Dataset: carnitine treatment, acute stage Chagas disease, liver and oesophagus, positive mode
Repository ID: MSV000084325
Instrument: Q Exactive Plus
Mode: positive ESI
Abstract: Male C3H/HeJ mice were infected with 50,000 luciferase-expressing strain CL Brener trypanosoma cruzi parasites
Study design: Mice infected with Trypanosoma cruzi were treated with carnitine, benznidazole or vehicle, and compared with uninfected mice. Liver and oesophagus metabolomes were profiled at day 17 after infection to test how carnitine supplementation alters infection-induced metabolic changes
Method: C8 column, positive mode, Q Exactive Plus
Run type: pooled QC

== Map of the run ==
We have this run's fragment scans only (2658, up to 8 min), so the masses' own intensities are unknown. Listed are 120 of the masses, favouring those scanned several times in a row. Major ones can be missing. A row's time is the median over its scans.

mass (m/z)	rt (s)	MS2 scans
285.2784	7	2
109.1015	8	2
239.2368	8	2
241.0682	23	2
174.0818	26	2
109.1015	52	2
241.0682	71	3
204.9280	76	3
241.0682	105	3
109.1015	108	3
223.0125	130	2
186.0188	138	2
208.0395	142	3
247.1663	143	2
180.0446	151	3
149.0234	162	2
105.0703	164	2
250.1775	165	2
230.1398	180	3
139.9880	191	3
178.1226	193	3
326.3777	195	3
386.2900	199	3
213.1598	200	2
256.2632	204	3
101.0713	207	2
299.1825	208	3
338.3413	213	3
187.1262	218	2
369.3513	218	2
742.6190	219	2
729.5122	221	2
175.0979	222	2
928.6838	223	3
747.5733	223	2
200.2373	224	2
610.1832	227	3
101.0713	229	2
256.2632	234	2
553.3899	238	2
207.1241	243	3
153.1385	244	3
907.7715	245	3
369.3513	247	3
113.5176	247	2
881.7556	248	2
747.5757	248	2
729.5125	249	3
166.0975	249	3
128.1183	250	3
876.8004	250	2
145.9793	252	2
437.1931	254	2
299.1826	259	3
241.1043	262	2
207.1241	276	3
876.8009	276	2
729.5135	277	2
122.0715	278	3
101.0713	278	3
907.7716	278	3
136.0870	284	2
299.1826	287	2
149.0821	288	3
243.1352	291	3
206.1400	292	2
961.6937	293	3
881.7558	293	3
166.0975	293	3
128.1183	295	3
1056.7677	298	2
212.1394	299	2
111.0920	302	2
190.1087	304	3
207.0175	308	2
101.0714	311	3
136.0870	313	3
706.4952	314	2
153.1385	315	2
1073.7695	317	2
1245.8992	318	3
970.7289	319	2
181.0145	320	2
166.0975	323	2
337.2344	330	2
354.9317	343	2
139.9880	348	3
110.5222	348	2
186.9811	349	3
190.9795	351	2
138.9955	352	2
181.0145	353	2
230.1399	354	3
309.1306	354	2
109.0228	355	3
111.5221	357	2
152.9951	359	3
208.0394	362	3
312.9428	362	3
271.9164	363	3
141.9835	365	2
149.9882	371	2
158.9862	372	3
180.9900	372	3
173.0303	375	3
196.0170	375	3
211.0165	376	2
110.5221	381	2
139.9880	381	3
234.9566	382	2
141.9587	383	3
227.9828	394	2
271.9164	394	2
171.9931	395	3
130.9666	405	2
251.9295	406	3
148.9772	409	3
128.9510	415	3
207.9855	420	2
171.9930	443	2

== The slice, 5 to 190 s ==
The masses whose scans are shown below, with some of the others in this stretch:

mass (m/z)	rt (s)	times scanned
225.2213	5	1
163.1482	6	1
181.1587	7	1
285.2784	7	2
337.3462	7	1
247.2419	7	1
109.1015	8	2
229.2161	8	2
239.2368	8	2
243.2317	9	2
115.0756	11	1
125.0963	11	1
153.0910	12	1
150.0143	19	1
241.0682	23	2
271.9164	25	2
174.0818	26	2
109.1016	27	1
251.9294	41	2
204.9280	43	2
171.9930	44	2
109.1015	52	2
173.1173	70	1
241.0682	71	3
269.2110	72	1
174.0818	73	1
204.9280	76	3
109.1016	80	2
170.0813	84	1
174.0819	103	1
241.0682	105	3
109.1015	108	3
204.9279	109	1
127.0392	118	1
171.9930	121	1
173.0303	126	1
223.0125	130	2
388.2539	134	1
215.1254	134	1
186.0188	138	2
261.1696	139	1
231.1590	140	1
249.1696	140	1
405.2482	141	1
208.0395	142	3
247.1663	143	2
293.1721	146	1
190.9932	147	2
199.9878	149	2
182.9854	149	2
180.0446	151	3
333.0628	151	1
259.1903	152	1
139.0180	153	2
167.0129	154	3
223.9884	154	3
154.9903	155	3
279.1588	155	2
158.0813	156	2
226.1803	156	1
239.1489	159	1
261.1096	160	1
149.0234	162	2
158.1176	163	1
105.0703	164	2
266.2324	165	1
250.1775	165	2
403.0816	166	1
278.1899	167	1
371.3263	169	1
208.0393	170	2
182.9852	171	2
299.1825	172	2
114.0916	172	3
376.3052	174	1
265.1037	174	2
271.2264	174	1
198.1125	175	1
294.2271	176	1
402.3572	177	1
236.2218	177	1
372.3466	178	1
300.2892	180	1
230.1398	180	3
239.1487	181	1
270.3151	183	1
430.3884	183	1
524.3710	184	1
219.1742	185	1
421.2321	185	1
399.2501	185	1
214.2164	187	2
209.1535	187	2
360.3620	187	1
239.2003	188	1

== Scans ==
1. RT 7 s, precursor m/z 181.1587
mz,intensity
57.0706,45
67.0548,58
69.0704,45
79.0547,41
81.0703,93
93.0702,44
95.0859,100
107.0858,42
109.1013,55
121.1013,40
By mass alone: 121.1013 C9H13+, 109.1013 C8H13+, 107.0858 C8H11+, 95.0859 C7H11+, 93.0702 C7H9+, 81.0703 C6H9+, 79.0547 C6H7+, 69.0704 C5H9+, 67.0548 C5H7+, 57.0706 C4H9+.

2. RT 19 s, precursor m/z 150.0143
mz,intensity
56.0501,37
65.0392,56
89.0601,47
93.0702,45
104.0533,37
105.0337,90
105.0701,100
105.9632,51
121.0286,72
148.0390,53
Unknown.

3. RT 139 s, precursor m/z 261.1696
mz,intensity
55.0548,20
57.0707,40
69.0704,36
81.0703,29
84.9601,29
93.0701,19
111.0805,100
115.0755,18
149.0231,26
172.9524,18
Best ion formula, uncertain: C13H25O5+. Estimated probability 0.80.
Peak assignments: 55.0548 C4H7+ | 57.0707 C4H9+ | 69.0704 C5H9+ | 81.0703 C6H9+ | 93.0701 C7H9+ | 111.0805 C7H11O+ | 115.0755 C6H11O2+
Possible structures for C13H24O5 [M+H]+ (probability): COCC1OC2(CCCC(C)(O)C2)OC1COC, p=14% | none of these, p=86%

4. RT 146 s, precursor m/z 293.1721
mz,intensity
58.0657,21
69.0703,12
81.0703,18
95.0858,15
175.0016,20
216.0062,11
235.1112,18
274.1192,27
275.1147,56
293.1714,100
By mass alone: 95.0858 C7H11+, 81.0703 C6H9+, 69.0703 C5H9+, 58.0657 C3H8N+.

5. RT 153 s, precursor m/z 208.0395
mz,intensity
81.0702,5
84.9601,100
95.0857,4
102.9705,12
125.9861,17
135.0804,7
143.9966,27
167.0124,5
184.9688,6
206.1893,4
Reads as inorganic or metal-containing ion. Estimated probability 0.80.

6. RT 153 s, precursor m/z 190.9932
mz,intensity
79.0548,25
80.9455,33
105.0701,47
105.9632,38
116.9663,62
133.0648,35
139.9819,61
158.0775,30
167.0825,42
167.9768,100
Reads as inorganic or metal-containing ion. A better scan would help confirm this. Estimated probability 0.78.

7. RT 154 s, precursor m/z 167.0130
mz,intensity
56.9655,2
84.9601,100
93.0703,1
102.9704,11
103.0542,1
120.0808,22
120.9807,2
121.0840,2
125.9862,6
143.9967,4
Reads as calcium adduct ion (CaC5H7N2O2+). Estimated probability 0.86.

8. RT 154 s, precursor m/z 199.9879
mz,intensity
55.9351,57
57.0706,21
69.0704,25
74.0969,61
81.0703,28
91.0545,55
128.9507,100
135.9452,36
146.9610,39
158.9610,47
Reads as iron adduct ion (FeC5H8N2O3+). Estimated probability 0.96.

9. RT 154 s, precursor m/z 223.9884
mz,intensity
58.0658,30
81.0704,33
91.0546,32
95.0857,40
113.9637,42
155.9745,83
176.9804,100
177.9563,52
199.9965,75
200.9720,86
Reads as inorganic or metal-containing ion. A better scan would help confirm this. Estimated probability 0.76.

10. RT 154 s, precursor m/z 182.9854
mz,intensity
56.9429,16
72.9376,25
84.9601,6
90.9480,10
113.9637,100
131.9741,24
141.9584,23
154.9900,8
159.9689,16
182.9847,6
Reads as inorganic or metal-containing ion. Estimated probability 0.80.

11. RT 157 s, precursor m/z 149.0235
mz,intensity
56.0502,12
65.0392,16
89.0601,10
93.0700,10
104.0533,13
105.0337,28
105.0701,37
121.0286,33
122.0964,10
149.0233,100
Neutral losses: CO to 121.0286, CO2 to 105.0337. By mass alone: 65.0392 C5H5+.

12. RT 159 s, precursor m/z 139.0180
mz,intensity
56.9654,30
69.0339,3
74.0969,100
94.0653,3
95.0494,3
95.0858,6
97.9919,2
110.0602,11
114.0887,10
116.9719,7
Not annotated.

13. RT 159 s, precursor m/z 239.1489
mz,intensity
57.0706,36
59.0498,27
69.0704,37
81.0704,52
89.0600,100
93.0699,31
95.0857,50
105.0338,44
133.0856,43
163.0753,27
Best ion formula, uncertain: C10H23O6+. Estimated probability 0.85.
Peak assignments: 57.0706 C4H9+ | 59.0498 C3H7O+ | 69.0704 C5H9+ | 81.0704 C6H9+ | 89.0600 C4H9O2+ | 93.0699 C7H9+ | 95.0857 C7H11+ | 105.0338 C7H5O+ | 133.0856 C6H13O3+

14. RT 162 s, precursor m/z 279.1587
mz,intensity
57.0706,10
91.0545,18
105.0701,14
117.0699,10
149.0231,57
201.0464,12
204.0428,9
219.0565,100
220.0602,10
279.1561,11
Composition C16H23O4+; not identified further.

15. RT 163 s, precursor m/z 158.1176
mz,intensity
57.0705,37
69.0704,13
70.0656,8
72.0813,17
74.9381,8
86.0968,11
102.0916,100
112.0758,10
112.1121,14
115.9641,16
Ion C8H16NO2+, likely [M+H]+ of C8H15NO2; structure open. Estimated probability 0.79.
Peak assignments: 57.0705 C4H9+ | 69.0704 C5H9+ | 70.0656 C4H8N+ | 72.0813 C4H10N+ | 86.0968 C5H12N+ | 102.0916 C5H12NO+ | 112.0758 C6H10NO+ | 112.1121 C7H14N+

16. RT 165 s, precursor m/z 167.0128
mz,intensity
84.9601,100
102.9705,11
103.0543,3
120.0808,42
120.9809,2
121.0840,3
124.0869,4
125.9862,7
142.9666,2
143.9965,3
Reads as calcium adduct ion (CaC5H7N2O2+). A better scan would help confirm this. Estimated probability 0.84.

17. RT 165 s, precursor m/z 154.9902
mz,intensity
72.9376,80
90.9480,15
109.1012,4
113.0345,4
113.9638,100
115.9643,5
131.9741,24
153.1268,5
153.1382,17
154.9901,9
Reads as inorganic or metal-containing ion. Estimated probability 0.80.

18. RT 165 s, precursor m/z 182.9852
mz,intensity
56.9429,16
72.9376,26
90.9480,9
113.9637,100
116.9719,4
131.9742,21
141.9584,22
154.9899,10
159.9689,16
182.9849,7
Reads as inorganic or metal-containing ion. Estimated probability 0.80.

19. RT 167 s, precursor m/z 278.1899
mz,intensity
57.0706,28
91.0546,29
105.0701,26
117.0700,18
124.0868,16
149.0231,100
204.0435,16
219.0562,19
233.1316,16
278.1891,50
Composition C20H24N+; not identified further.

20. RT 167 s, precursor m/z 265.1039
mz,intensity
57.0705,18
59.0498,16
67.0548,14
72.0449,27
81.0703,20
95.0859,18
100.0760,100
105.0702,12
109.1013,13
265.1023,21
Best ion formula, uncertain: C12H18NaO5+. Another ion of the same compound would help confirm this. Estimated probability 0.58.
Peak assignments: 57.0705 C4H9+ | 59.0498 C3H7O+ | 67.0548 C5H7+ | 81.0703 C6H9+ | 95.0859 C7H11+ | 105.0702 C8H9+ | 109.1013 C8H13+ | 265.1023 C12H18NaO5+ (precursor)

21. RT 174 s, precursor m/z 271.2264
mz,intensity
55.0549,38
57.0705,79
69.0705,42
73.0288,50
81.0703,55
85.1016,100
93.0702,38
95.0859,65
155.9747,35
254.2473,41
Composition C16H31O3+; not identified further. Estimated probability 0.98.
Peak assignments: 55.0549 C4H7+ | 57.0705 C4H9+ | 69.0705 C5H9+ | 73.0288 C3H5O2+ | 81.0703 C6H9+ | 85.1016 C6H13+ | 93.0702 C7H9+ | 95.0859 C7H11+

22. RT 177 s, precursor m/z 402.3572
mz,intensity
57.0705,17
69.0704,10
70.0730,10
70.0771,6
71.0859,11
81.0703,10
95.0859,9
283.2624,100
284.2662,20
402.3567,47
Composition C23H48NO4+; not identified further. Estimated probability 0.99.
Peak assignments: 57.0705 C4H9+ | 69.0704 C5H9+ | 71.0859 C5H11+ | 81.0703 C6H9+ | 95.0859 C7H11+ | 283.2624 C18H35O2+ | 402.3567 C23H48NO4+ (precursor)

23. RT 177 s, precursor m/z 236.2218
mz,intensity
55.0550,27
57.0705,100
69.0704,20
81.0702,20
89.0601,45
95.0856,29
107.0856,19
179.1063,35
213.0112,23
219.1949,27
Ion C12H30NO3+, likely [M+NH4]+ of C12H26O3; structure open. Estimated probability 0.99. Class: Organooxygen compounds.
Peak assignments: 55.0550 C4H7+ | 57.0705 C4H9+ | 69.0704 C5H9+ | 81.0702 C6H9+ | 95.0856 C7H11+ | 107.0856 C8H11+ | 219.1949 C12H27O3+
Possible structures for C12H26O3 [M+NH4]+ (probability): 1-[2-(2-butoxyethoxy)ethoxy]butane, CCCCOCCOCCOCCCC, p=39% | none of these, p=61%

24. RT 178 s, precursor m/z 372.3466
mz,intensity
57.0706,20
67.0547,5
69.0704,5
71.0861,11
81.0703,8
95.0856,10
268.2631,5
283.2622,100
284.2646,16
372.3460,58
[M]+ of C22H46NO3; probably 2-hexadecanoyloxyethyl-(2-hydroxyethyl)-dimethylazanium, CCCCCCCCCCCCCCCC(=O)OCC[N+](C)(C)CCO or a near isomer. Estimated probability 0.76.
Peak assignments: 57.0706 C4H9+ | 67.0547 C5H7+ | 69.0704 C5H9+ | 71.0861 C5H11+ | 81.0703 C6H9+ | 95.0856 C7H11+ | 268.2631 C17H34NO+ | 283.2622 C18H35O2+ | 372.3460 C22H46NO3+ (precursor)

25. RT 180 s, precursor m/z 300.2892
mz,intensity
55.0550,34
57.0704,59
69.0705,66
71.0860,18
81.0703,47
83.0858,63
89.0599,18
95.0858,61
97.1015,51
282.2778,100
Composition C18H38NO2+; not identified further. Estimated probability 1.00. Class: Fatty Acyls.
Peak assignments: 55.0550 C4H7+ | 57.0704 C4H9+ | 69.0705 C5H9+ | 71.0860 C5H11+ | 81.0703 C6H9+ | 83.0858 C6H11+ | 95.0858 C7H11+ | 97.1015 C7H13+ | 282.2778 C18H36NO+

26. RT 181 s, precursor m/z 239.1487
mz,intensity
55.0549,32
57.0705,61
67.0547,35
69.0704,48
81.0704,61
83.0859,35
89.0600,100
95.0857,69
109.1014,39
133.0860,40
Composition C10H23O6+; not identified further. Estimated probability 0.98.
Peak assignments: 55.0549 C4H7+ | 57.0705 C4H9+ | 67.0547 C5H7+ | 69.0704 C5H9+ | 81.0704 C6H9+ | 83.0859 C6H11+ | 89.0600 C4H9O2+ | 95.0857 C7H11+ | 109.1014 C8H13+ | 133.0860 C6H13O3+

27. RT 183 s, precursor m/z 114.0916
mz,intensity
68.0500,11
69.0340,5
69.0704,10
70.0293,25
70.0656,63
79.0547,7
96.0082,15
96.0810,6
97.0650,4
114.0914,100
Composition C6H12NO+; not identified further. Estimated probability 0.93.
Peak assignments: 68.0500 C4H6N+ | 69.0340 C4H5O+ | 69.0704 C5H9+ | 70.0293 C3H4NO+ | 70.0656 C4H8N+ | 79.0547 C6H7+ | 96.0810 C6H10N+ | 97.0650 C6H9O+ | 114.0914 C6H12NO+ (precursor)

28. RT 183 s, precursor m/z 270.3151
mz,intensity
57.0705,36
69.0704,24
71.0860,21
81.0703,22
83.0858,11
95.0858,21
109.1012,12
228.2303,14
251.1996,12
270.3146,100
Composition C18H40N+; not identified further.

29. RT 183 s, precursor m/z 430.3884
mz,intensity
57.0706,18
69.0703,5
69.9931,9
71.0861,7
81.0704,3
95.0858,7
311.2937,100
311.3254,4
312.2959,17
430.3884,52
Composition C25H52NO4+; not identified further. Estimated probability 0.93. Class: Fatty Acyls.
Peak assignments: 57.0706 C4H9+ | 69.0703 C5H9+ | 69.9931 C2NO2+ | 71.0861 C5H11+ | 95.0858 C7H11+ | 311.2937 C20H39O2+ | 430.3884 C25H52NO4+ (precursor)
Possible structures for C25H52NO4 [M]+ (probability): bis(2-hydroxyethyl)-methyl-(2-octadecanoyloxyethyl)azanium, CCCCCCCCCCCCCCCCCC(=O)OCC[N+](C)(CCO)CCO, p=36% | none of these, p=64%

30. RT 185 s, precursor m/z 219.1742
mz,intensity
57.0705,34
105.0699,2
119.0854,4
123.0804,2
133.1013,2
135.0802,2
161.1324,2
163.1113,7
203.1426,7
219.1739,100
Composition C15H23O+; not identified further. Estimated probability 1.00. Class: Benzene and substituted derivatives.
Peak assignments: 57.0705 C4H9+ | 105.0699 C8H9+ | 119.0854 C9H11+ | 123.0804 C8H11O+ | 133.1013 C10H13+ | 135.0802 C9H11O+ | 161.1324 C12H17+ | 163.1113 C11H15O+ | 203.1426 C14H19O+ | 219.1739 C15H23O+ (precursor)

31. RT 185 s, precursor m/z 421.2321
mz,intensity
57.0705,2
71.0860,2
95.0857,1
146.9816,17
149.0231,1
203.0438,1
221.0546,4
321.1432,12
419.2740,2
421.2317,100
Ion C18H39NaO7P+, likely [M+Na]+ of C18H39O7P; structure open. Estimated probability 0.97. Class: Organic phosphoric acids and derivatives.
Peak assignments: 57.0705 C4H9+ | 71.0860 C5H11+ | 95.0857 C7H11+ | 146.9816 C2H5NaO4P+ | 203.0438 C6H13NaO4P+ | 221.0546 C6H15NaO5P+ | 321.1432 C12H27NaO6P+ | 421.2317 C18H39NaO7P+ (precursor)
Possible structures for C18H39O7P [M+Na]+ (probability): Tri(butoxyethyl)phosphate, CCCCOCCOP(=O)(OCCOCCCC)OCCOCCCC, p=17% | none of these, p=83%

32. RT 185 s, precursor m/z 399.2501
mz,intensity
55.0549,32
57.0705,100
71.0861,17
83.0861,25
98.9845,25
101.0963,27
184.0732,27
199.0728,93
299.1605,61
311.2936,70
Comes out with scan 31, and together they fit one molecule, C18H39O7P, as [M+Na]+ there and [M+H]+ here. Tentatively Tri(butoxyethyl)phosphate, CCCCOCCOP(=O)(OCCOCCCC)OCCOCCCC or a related isomer (C18H39O7P, [M+H]+). Estimated probability 0.52.
Peak assignments: 55.0549 C4H7+ | 57.0705 C4H9+ | 71.0861 C5H11+ | 83.0861 C6H11+ | 98.9845 H4O4P+ | 101.0963 C6H13O+ | 199.0728 C6H16O5P+ | 299.1605 C12H28O6P+
Possible structures for C18H39O7P [M+H]+ (probability): Tri(butoxyethyl)phosphate, CCCCOCCOP(=O)(OCCOCCCC)OCCOCCCC, p=41% | none of these, p=59%

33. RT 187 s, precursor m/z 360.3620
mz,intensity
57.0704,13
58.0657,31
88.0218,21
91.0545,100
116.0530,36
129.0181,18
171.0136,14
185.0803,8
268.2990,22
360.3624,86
Composition C25H46N+; not identified further. Estimated probability 1.00. Class: Benzene and substituted derivatives.
Peak assignments: 57.0704 C4H9+ | 58.0657 C3H8N+ | 91.0545 C7H7+ | 268.2990 C18H38N+ | 360.3624 C25H46N+ (precursor)

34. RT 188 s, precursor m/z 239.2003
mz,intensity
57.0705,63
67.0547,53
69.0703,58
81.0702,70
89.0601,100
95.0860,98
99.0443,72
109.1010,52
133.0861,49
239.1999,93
Ion C15H27O2+, likely [M+H]+ of C15H26O2; structure open. Estimated probability 0.95.
Peak assignments: 57.0705 C4H9+ | 67.0547 C5H7+ | 69.0703 C5H9+ | 81.0702 C6H9+ | 95.0860 C7H11+ | 99.0443 C5H7O2+ | 109.1010 C8H13+ | 239.1999 C15H27O2+ (precursor)

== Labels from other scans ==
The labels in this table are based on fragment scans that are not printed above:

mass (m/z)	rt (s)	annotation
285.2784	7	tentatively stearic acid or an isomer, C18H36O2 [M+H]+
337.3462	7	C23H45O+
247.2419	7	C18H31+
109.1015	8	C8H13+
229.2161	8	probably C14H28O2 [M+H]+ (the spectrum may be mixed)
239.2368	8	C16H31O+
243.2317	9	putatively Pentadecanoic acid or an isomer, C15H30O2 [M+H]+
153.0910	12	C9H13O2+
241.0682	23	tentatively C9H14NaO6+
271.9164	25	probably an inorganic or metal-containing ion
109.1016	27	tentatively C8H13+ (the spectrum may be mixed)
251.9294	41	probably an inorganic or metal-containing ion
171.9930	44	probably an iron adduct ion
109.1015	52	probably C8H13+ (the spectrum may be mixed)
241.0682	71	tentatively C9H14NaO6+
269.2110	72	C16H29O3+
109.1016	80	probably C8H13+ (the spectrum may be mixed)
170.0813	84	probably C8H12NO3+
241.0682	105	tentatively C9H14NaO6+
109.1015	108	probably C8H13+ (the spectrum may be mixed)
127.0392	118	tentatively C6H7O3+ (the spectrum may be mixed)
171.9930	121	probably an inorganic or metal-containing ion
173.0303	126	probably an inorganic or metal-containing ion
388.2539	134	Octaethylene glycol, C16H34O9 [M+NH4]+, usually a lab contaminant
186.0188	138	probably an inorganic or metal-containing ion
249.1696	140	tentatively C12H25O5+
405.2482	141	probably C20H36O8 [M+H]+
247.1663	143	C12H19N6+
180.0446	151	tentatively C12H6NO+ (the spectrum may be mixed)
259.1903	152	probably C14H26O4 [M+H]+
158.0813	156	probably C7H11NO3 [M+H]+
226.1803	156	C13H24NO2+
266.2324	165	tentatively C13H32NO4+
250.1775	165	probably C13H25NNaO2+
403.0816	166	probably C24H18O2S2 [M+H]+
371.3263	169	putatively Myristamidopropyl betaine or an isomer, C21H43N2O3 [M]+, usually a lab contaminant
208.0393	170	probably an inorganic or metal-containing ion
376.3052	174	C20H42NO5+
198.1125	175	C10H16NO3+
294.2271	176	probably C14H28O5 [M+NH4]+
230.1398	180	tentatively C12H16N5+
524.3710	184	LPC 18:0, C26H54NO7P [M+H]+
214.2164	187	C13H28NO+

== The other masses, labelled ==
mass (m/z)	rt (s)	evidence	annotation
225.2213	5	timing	probably [M+H-H2O]+ of the molecule that gives 243.2317 (putatively Pentadecanoic acid or an isomer)
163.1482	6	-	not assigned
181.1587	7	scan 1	not assigned
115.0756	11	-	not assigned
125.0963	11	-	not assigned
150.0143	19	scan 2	not assigned
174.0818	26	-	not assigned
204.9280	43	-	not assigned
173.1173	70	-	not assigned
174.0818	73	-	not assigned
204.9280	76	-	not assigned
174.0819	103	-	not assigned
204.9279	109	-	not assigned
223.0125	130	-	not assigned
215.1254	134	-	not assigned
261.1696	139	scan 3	tentatively C13H25O5+
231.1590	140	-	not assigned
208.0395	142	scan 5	probably an inorganic or metal-containing ion
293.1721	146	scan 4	not assigned
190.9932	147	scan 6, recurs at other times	probably an inorganic or metal-containing ion (perhaps background, or a peak's tail)
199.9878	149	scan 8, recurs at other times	probably an iron adduct ion (perhaps background, or a peak's tail)
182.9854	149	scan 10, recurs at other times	probably an inorganic or metal-containing ion (perhaps background, or a peak's tail)
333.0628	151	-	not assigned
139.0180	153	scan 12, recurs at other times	not assigned (perhaps background, or a peak's tail)
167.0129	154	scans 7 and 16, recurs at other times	probably a calcium adduct ion (perhaps background, or a peak's tail)
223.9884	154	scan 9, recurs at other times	probably an inorganic or metal-containing ion (perhaps background, or a peak's tail)
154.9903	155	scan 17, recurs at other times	probably an inorganic or metal-containing ion (perhaps background, or a peak's tail)
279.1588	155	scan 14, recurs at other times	probably C16H23O4+ (perhaps background, or a peak's tail)
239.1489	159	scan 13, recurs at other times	tentatively C10H23O6+ (perhaps background, or a peak's tail)
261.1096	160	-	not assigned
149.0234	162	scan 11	not assigned
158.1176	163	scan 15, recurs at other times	probably C8H15NO2 [M+H]+ (perhaps background, or a peak's tail)
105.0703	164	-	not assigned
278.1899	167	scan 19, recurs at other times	probably C20H24N+ (perhaps background, or a peak's tail)
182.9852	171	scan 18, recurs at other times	probably an inorganic or metal-containing ion (perhaps background, or a peak's tail)
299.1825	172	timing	probably [M+Na]+ of the molecule that gives 294.2271 (C14H28O5)
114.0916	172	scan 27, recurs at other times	C6H12NO+ (perhaps background, or a peak's tail)
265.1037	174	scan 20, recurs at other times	tentatively C12H18NaO5+ (perhaps background, or a peak's tail)
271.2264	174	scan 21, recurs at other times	C16H31O3+ (perhaps background, or a peak's tail)
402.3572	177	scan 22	C23H48NO4+
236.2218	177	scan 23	probably C12H26O3 [M+NH4]+
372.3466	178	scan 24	likely 2-hexadecanoyloxyethyl-(2-hydroxyethyl)-dimethylazanium or an isomer, C22H46NO3 [M]+
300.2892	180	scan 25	C18H38NO2+
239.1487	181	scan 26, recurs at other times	C10H23O6+ (perhaps background, or a peak's tail)
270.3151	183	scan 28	probably C18H40N+
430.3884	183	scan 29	C25H52NO4+
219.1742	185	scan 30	C15H23O+
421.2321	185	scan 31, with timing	probably [M+Na]+ of the molecule that gives 399.2501 (tentatively Tri(butoxyethyl)phosphate or an isomer), usually a lab contaminant
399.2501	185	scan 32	tentatively Tri(butoxyethyl)phosphate or an isomer, C18H39O7P [M+H]+, usually a lab contaminant
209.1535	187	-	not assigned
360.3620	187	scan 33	C25H46N+
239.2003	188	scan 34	probably C15H26O2 [M+H]+

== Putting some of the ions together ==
- At 9 s, 2 masses probably come from one molecule, putatively Pentadecanoic acid or an isomer (C15H30O2): 243.2317 [M+H]+ and 225.2213 [M+H-H2O]+.
- At 176 s, 2 masses probably come from one molecule, C14H28O5: 294.2271 [M+NH4]+ and 299.1825 [M+Na]+.
- At 185 s, 2 masses probably come from one molecule, tentatively Tri(butoxyethyl)phosphate or an isomer (C18H39O7P), usually a lab contaminant: 399.2501 [M+H]+ and 421.2321 [M+Na]+.